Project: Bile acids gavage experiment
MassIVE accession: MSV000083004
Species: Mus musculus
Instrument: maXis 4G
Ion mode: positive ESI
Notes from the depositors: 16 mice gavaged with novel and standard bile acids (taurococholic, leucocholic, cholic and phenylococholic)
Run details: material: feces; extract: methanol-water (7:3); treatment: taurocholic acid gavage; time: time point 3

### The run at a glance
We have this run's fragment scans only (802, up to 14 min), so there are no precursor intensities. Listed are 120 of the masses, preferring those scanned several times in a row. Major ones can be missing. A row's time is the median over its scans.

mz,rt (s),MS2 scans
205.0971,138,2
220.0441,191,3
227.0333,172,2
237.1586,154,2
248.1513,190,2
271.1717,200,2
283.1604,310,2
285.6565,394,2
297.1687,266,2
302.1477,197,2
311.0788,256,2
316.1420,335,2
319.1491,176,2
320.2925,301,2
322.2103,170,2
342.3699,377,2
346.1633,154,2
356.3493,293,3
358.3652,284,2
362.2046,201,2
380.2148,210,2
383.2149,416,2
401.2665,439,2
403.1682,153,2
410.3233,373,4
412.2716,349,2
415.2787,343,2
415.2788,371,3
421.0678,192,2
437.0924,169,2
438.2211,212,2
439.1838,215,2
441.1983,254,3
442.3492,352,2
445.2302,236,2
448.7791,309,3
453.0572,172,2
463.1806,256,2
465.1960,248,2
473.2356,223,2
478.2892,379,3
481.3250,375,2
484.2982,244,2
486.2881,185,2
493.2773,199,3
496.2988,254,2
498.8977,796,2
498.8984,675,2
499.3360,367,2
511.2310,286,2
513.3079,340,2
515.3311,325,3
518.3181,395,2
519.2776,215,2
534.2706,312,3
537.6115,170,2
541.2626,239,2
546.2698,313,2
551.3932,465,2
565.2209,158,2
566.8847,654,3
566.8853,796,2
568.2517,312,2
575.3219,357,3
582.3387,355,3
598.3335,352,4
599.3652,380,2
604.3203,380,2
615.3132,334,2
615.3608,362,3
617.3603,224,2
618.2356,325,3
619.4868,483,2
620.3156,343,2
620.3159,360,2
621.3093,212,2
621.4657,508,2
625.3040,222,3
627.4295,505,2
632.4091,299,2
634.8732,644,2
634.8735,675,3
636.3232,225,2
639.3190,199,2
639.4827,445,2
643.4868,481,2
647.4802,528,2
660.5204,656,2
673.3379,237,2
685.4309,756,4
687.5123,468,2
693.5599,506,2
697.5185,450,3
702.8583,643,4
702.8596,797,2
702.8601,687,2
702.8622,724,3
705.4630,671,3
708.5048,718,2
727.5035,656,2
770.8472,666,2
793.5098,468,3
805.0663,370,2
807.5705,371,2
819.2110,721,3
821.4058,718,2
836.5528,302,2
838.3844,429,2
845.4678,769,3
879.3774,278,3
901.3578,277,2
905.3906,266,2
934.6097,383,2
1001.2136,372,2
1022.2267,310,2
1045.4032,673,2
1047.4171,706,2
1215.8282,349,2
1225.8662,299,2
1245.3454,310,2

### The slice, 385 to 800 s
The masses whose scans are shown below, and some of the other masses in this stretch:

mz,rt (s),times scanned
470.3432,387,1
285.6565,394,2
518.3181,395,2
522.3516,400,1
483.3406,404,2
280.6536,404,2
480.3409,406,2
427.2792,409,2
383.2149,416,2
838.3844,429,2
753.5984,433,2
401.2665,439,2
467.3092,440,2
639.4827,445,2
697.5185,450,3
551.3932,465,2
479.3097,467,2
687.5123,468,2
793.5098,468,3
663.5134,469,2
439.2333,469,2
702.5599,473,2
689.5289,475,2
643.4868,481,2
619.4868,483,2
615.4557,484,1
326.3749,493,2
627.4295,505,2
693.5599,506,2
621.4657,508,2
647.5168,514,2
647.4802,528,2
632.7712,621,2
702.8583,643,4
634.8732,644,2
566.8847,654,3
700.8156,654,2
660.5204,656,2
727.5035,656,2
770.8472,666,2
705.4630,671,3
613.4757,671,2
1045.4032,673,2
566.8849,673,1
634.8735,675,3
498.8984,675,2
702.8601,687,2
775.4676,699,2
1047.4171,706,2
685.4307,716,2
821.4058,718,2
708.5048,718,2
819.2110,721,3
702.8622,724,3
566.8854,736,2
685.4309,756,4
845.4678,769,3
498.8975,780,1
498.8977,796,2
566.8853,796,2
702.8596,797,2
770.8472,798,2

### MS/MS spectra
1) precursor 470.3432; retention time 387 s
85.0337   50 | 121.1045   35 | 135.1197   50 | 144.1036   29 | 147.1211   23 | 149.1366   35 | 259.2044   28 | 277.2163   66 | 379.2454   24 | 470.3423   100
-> No confident match or formula.

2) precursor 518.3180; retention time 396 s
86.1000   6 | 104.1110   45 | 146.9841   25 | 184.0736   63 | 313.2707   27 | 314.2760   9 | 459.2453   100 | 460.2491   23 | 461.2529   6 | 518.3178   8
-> Composition C24H50NNaO7P+; not identified further. Likely class: Glycerophospholipids.
Fragment ions:
- 518.3178 C24H50NNaO7P+ (precursor)
- 459.2453 C21H41NaO7P+ (loss of C3H9N)
- 146.9841 C4H4O4P+

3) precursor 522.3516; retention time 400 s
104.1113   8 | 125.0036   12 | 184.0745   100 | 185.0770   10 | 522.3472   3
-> Composition C26H53NO7P+; not identified further. This scan alone may not settle the call.
Fragment ions:
- 184.0745 C5H15NO4P+

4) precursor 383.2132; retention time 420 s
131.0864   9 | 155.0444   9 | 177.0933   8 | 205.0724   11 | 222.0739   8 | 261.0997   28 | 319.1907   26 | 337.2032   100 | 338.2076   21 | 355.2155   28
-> Low-mass fragments fit 131.0864 C10H11+.

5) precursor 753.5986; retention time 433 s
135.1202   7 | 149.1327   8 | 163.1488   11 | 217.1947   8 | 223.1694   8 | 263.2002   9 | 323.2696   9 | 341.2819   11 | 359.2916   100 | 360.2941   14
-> Composition C48H81O6+; not identified further. This scan alone may not settle the call.

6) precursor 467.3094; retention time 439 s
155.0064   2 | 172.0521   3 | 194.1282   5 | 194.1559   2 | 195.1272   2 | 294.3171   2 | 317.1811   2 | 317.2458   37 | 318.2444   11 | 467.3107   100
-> Tentative composition C23H48O7P+. This scan alone may not settle the call.
Fragment ions:
- 467.3107 C23H48O7P+ (precursor)
- 317.2458 C21H33O2+

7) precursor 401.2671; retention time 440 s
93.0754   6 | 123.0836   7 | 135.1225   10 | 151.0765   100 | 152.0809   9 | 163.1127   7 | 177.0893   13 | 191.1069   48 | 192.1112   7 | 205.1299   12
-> Tentative composition C25H37O4+.
Possible structures for C25H36O4 [M+H]+ (probability):
- 11'-carboxy-gamma-tocotrienol, CC(=CCCC1(C)CCc2cc(O)c(C)c(C)c2O1)CCC=C(C)CCC(=O)O 0.54
- none of these 0.46
Fragment ions:
- 191.1069 C12H15O2+
- 163.1127 C11H15O+
- 151.0765 C9H11O2+

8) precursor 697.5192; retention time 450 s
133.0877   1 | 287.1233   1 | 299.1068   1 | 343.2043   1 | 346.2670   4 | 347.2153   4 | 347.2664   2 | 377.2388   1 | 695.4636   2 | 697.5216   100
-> Tentative composition C37H75N2NaO6P+. This ion alone may not settle the call.

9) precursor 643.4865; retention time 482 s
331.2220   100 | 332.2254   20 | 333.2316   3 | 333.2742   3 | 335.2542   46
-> Formula candidates: C35H67N2O8+ 0.15.

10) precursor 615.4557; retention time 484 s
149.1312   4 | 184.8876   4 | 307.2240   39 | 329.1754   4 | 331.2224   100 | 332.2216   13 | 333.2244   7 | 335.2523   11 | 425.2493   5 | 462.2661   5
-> Tentative composition C36H64NaO6+. This ion alone may not settle the call.
Fragment ions:
- 331.2224 C19H32NaO3+
- 307.2240 C17H32NaO3+

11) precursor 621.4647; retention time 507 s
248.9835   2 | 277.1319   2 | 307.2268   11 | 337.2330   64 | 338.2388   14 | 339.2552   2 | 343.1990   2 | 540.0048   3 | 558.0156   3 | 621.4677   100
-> Tentative composition C35H66NaO7+.
Fragment ions:
- 621.4677 C35H66NaO7+ (precursor)
- 337.2330 C18H34NaO4+

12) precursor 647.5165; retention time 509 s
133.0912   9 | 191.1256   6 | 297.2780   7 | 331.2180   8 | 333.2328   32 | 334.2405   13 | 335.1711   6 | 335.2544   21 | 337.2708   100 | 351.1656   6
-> Tentative composition C38H72NaO6+. This scan alone may not settle the call.
Fragment ions:
- 337.2708 C19H38NaO3+
- 335.2544 C19H36NaO3+
- 297.2780 C19H37O2+

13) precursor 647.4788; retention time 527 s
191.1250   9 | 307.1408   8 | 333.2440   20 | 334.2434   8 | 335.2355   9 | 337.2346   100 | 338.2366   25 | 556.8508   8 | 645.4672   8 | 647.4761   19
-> Tentative composition C37H68NaO7+. This ion alone may not settle the call.
Fragment ions:
- 337.2346 C18H34NaO4+
- 333.2440 C21H33O3+

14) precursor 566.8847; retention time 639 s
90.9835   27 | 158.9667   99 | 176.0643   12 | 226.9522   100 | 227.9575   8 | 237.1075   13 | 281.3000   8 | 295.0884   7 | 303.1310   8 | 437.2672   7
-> Likely salt cluster ion.

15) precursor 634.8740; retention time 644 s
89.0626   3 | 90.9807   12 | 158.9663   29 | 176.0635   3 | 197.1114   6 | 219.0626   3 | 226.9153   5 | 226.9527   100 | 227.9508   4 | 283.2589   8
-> Likely salt cluster ion.

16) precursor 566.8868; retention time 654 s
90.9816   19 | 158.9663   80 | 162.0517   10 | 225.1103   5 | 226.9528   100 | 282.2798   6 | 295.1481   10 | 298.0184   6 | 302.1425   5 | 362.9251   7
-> Likely salt cluster ion.

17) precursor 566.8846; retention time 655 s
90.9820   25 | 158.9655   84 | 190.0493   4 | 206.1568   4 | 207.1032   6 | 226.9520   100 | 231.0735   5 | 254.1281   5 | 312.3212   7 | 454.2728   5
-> Likely salt cluster ion.

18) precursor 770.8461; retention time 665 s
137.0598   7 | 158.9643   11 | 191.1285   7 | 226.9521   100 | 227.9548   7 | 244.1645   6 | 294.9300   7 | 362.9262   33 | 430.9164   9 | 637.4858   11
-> Likely salt cluster ion. This scan alone may not settle the call.

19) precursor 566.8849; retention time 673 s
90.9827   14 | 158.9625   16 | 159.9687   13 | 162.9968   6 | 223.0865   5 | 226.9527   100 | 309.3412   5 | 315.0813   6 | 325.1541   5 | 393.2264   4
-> Likely salt cluster ion.

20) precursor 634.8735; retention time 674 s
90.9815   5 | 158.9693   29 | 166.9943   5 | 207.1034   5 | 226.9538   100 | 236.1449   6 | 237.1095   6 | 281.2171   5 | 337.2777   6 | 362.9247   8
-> Likely salt cluster ion.

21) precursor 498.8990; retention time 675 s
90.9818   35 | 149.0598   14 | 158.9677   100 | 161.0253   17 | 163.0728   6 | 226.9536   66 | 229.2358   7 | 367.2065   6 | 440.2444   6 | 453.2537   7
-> Likely salt cluster ion. This scan alone may not settle the call.

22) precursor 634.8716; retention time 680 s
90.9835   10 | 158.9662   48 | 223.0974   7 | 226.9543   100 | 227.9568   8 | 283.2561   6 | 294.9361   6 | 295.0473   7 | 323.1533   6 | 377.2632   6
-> Likely salt cluster ion.

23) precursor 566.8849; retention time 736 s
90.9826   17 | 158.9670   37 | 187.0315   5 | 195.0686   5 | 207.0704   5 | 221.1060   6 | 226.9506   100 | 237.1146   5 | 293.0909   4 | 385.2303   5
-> Likely salt cluster ion.

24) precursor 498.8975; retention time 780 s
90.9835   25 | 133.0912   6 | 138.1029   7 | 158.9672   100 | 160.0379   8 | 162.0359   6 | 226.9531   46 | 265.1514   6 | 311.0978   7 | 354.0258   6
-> Likely salt cluster ion.

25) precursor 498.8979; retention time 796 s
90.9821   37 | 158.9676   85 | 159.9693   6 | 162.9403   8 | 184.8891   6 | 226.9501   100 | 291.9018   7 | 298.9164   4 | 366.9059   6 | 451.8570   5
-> Likely salt cluster ion.

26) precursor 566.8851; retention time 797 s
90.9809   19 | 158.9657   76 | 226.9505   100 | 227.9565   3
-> Likely salt cluster ion.

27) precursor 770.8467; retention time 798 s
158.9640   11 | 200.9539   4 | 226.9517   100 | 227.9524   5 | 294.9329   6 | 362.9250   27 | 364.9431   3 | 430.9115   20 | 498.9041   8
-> Likely salt cluster ion. This scan alone may not settle the call.

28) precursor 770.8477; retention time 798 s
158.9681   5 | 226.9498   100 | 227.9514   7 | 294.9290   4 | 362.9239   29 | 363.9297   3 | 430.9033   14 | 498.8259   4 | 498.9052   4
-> Likely salt cluster ion. This scan alone may not settle the call.

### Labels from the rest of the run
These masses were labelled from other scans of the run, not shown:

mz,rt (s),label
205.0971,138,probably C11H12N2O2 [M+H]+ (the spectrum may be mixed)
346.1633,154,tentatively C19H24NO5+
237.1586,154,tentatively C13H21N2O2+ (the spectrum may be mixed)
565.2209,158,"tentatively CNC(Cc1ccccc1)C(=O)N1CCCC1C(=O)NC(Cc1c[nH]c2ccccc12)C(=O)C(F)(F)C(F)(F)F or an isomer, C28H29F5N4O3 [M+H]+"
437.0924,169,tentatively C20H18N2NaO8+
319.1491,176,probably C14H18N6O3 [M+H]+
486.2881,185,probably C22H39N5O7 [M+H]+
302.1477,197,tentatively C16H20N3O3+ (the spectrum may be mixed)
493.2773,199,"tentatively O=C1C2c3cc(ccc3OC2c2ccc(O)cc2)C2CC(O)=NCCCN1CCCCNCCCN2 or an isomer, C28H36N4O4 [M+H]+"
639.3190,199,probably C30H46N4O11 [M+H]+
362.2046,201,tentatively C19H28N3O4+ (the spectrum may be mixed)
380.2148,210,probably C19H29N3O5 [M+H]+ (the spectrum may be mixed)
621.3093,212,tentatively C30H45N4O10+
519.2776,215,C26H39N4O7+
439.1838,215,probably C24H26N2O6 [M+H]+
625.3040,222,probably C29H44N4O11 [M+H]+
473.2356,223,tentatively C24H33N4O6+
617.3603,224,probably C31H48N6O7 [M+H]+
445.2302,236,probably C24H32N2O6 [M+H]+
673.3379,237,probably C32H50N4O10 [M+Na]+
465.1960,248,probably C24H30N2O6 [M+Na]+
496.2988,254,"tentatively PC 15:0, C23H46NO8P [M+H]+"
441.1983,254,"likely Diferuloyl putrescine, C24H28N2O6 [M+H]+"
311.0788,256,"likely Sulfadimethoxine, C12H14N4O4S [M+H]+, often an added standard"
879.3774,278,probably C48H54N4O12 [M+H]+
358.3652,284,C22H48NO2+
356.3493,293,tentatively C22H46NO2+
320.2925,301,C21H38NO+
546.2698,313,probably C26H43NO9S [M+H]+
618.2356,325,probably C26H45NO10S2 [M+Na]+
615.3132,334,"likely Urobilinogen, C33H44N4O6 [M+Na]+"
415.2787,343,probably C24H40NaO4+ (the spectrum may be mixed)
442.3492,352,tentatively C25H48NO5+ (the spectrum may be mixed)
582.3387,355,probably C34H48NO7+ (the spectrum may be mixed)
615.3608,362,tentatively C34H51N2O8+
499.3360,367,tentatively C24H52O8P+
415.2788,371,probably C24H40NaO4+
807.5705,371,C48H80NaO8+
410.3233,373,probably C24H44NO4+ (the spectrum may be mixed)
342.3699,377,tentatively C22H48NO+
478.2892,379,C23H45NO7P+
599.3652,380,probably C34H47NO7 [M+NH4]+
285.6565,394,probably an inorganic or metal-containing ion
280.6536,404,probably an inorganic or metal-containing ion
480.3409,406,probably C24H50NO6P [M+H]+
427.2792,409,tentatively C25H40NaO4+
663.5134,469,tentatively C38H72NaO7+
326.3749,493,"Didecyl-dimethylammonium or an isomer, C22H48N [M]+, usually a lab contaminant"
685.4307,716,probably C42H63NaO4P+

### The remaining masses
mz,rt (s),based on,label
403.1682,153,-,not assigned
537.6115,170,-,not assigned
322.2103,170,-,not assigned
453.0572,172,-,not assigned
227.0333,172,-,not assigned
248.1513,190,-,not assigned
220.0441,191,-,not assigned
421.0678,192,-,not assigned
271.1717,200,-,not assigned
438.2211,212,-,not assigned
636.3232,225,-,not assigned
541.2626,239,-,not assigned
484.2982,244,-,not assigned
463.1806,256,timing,probably [M+Na]+ of the molecule that gives 441.1983 (likely Diferuloyl putrescine)
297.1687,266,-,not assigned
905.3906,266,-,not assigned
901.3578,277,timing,probably [M+Na]+ of the molecule that gives 879.3774 (C48H54N4O12)
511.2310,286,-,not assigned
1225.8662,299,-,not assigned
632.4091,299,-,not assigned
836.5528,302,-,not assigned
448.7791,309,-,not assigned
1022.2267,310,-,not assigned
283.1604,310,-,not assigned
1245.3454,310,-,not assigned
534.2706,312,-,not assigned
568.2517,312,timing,probably [M+Na]+ of the molecule that gives 546.2698 (C26H43NO9S)
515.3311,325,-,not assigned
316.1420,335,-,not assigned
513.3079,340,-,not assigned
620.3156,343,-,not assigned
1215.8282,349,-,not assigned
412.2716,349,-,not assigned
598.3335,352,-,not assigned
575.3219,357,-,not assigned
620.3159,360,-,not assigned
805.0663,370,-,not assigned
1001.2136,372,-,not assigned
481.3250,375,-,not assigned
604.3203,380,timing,probably [M+Na]+ of the molecule that gives 599.3652 (C34H47NO7)
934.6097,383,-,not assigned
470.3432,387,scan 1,not assigned
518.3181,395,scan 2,C24H50NNaO7P+
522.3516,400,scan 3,probably C26H53NO7P+
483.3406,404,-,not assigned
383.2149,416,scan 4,not assigned
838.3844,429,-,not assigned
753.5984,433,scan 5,probably C48H81O6+
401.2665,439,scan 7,tentatively C25H37O4+
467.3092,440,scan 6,tentatively C23H48O7P+
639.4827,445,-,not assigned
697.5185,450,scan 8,tentatively C37H75N2NaO6P+
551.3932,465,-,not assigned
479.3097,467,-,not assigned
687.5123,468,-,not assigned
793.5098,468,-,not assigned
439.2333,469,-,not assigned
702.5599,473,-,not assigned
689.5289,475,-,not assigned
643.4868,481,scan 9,not assigned
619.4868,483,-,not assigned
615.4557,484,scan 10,tentatively C36H64NaO6+
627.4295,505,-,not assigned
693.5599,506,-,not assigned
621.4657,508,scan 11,tentatively C35H66NaO7+
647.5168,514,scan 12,tentatively C38H72NaO6+
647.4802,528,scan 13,tentatively C37H68NaO7+
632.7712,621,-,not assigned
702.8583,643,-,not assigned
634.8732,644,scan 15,probably a salt cluster ion
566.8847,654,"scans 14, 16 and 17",probably a salt cluster ion
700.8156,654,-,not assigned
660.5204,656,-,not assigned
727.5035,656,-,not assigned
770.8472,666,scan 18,probably a salt cluster ion
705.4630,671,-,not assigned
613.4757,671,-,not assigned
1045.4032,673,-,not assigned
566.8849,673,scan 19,probably a salt cluster ion
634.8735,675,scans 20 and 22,probably a salt cluster ion
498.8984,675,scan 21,probably a salt cluster ion
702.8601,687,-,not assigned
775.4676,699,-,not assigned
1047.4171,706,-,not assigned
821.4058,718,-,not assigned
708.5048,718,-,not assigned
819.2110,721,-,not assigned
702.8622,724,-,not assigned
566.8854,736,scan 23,probably a salt cluster ion
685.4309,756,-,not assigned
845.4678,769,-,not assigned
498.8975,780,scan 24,probably a salt cluster ion
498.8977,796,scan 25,probably a salt cluster ion
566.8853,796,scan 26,probably a salt cluster ion
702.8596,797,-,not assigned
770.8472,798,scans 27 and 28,probably a salt cluster ion

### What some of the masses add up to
- At 254 s, 2 masses probably come from one molecule, likely Diferuloyl putrescine (C24H28N2O6): 441.1983 [M+H]+ and 463.1806 [M+Na]+.
- At 278 s, 2 masses probably come from one molecule, C48H54N4O12: 879.3774 [M+H]+ and 901.3578 [M+Na]+.
- At 313 s, 2 masses probably come from one molecule, C26H43NO9S: 546.2698 [M+H]+ and 568.2517 [M+Na]+.
- At 380 s, 2 masses probably come from one molecule, C34H47NO7: 599.3652 [M+NH4]+ and 604.3203 [M+Na]+.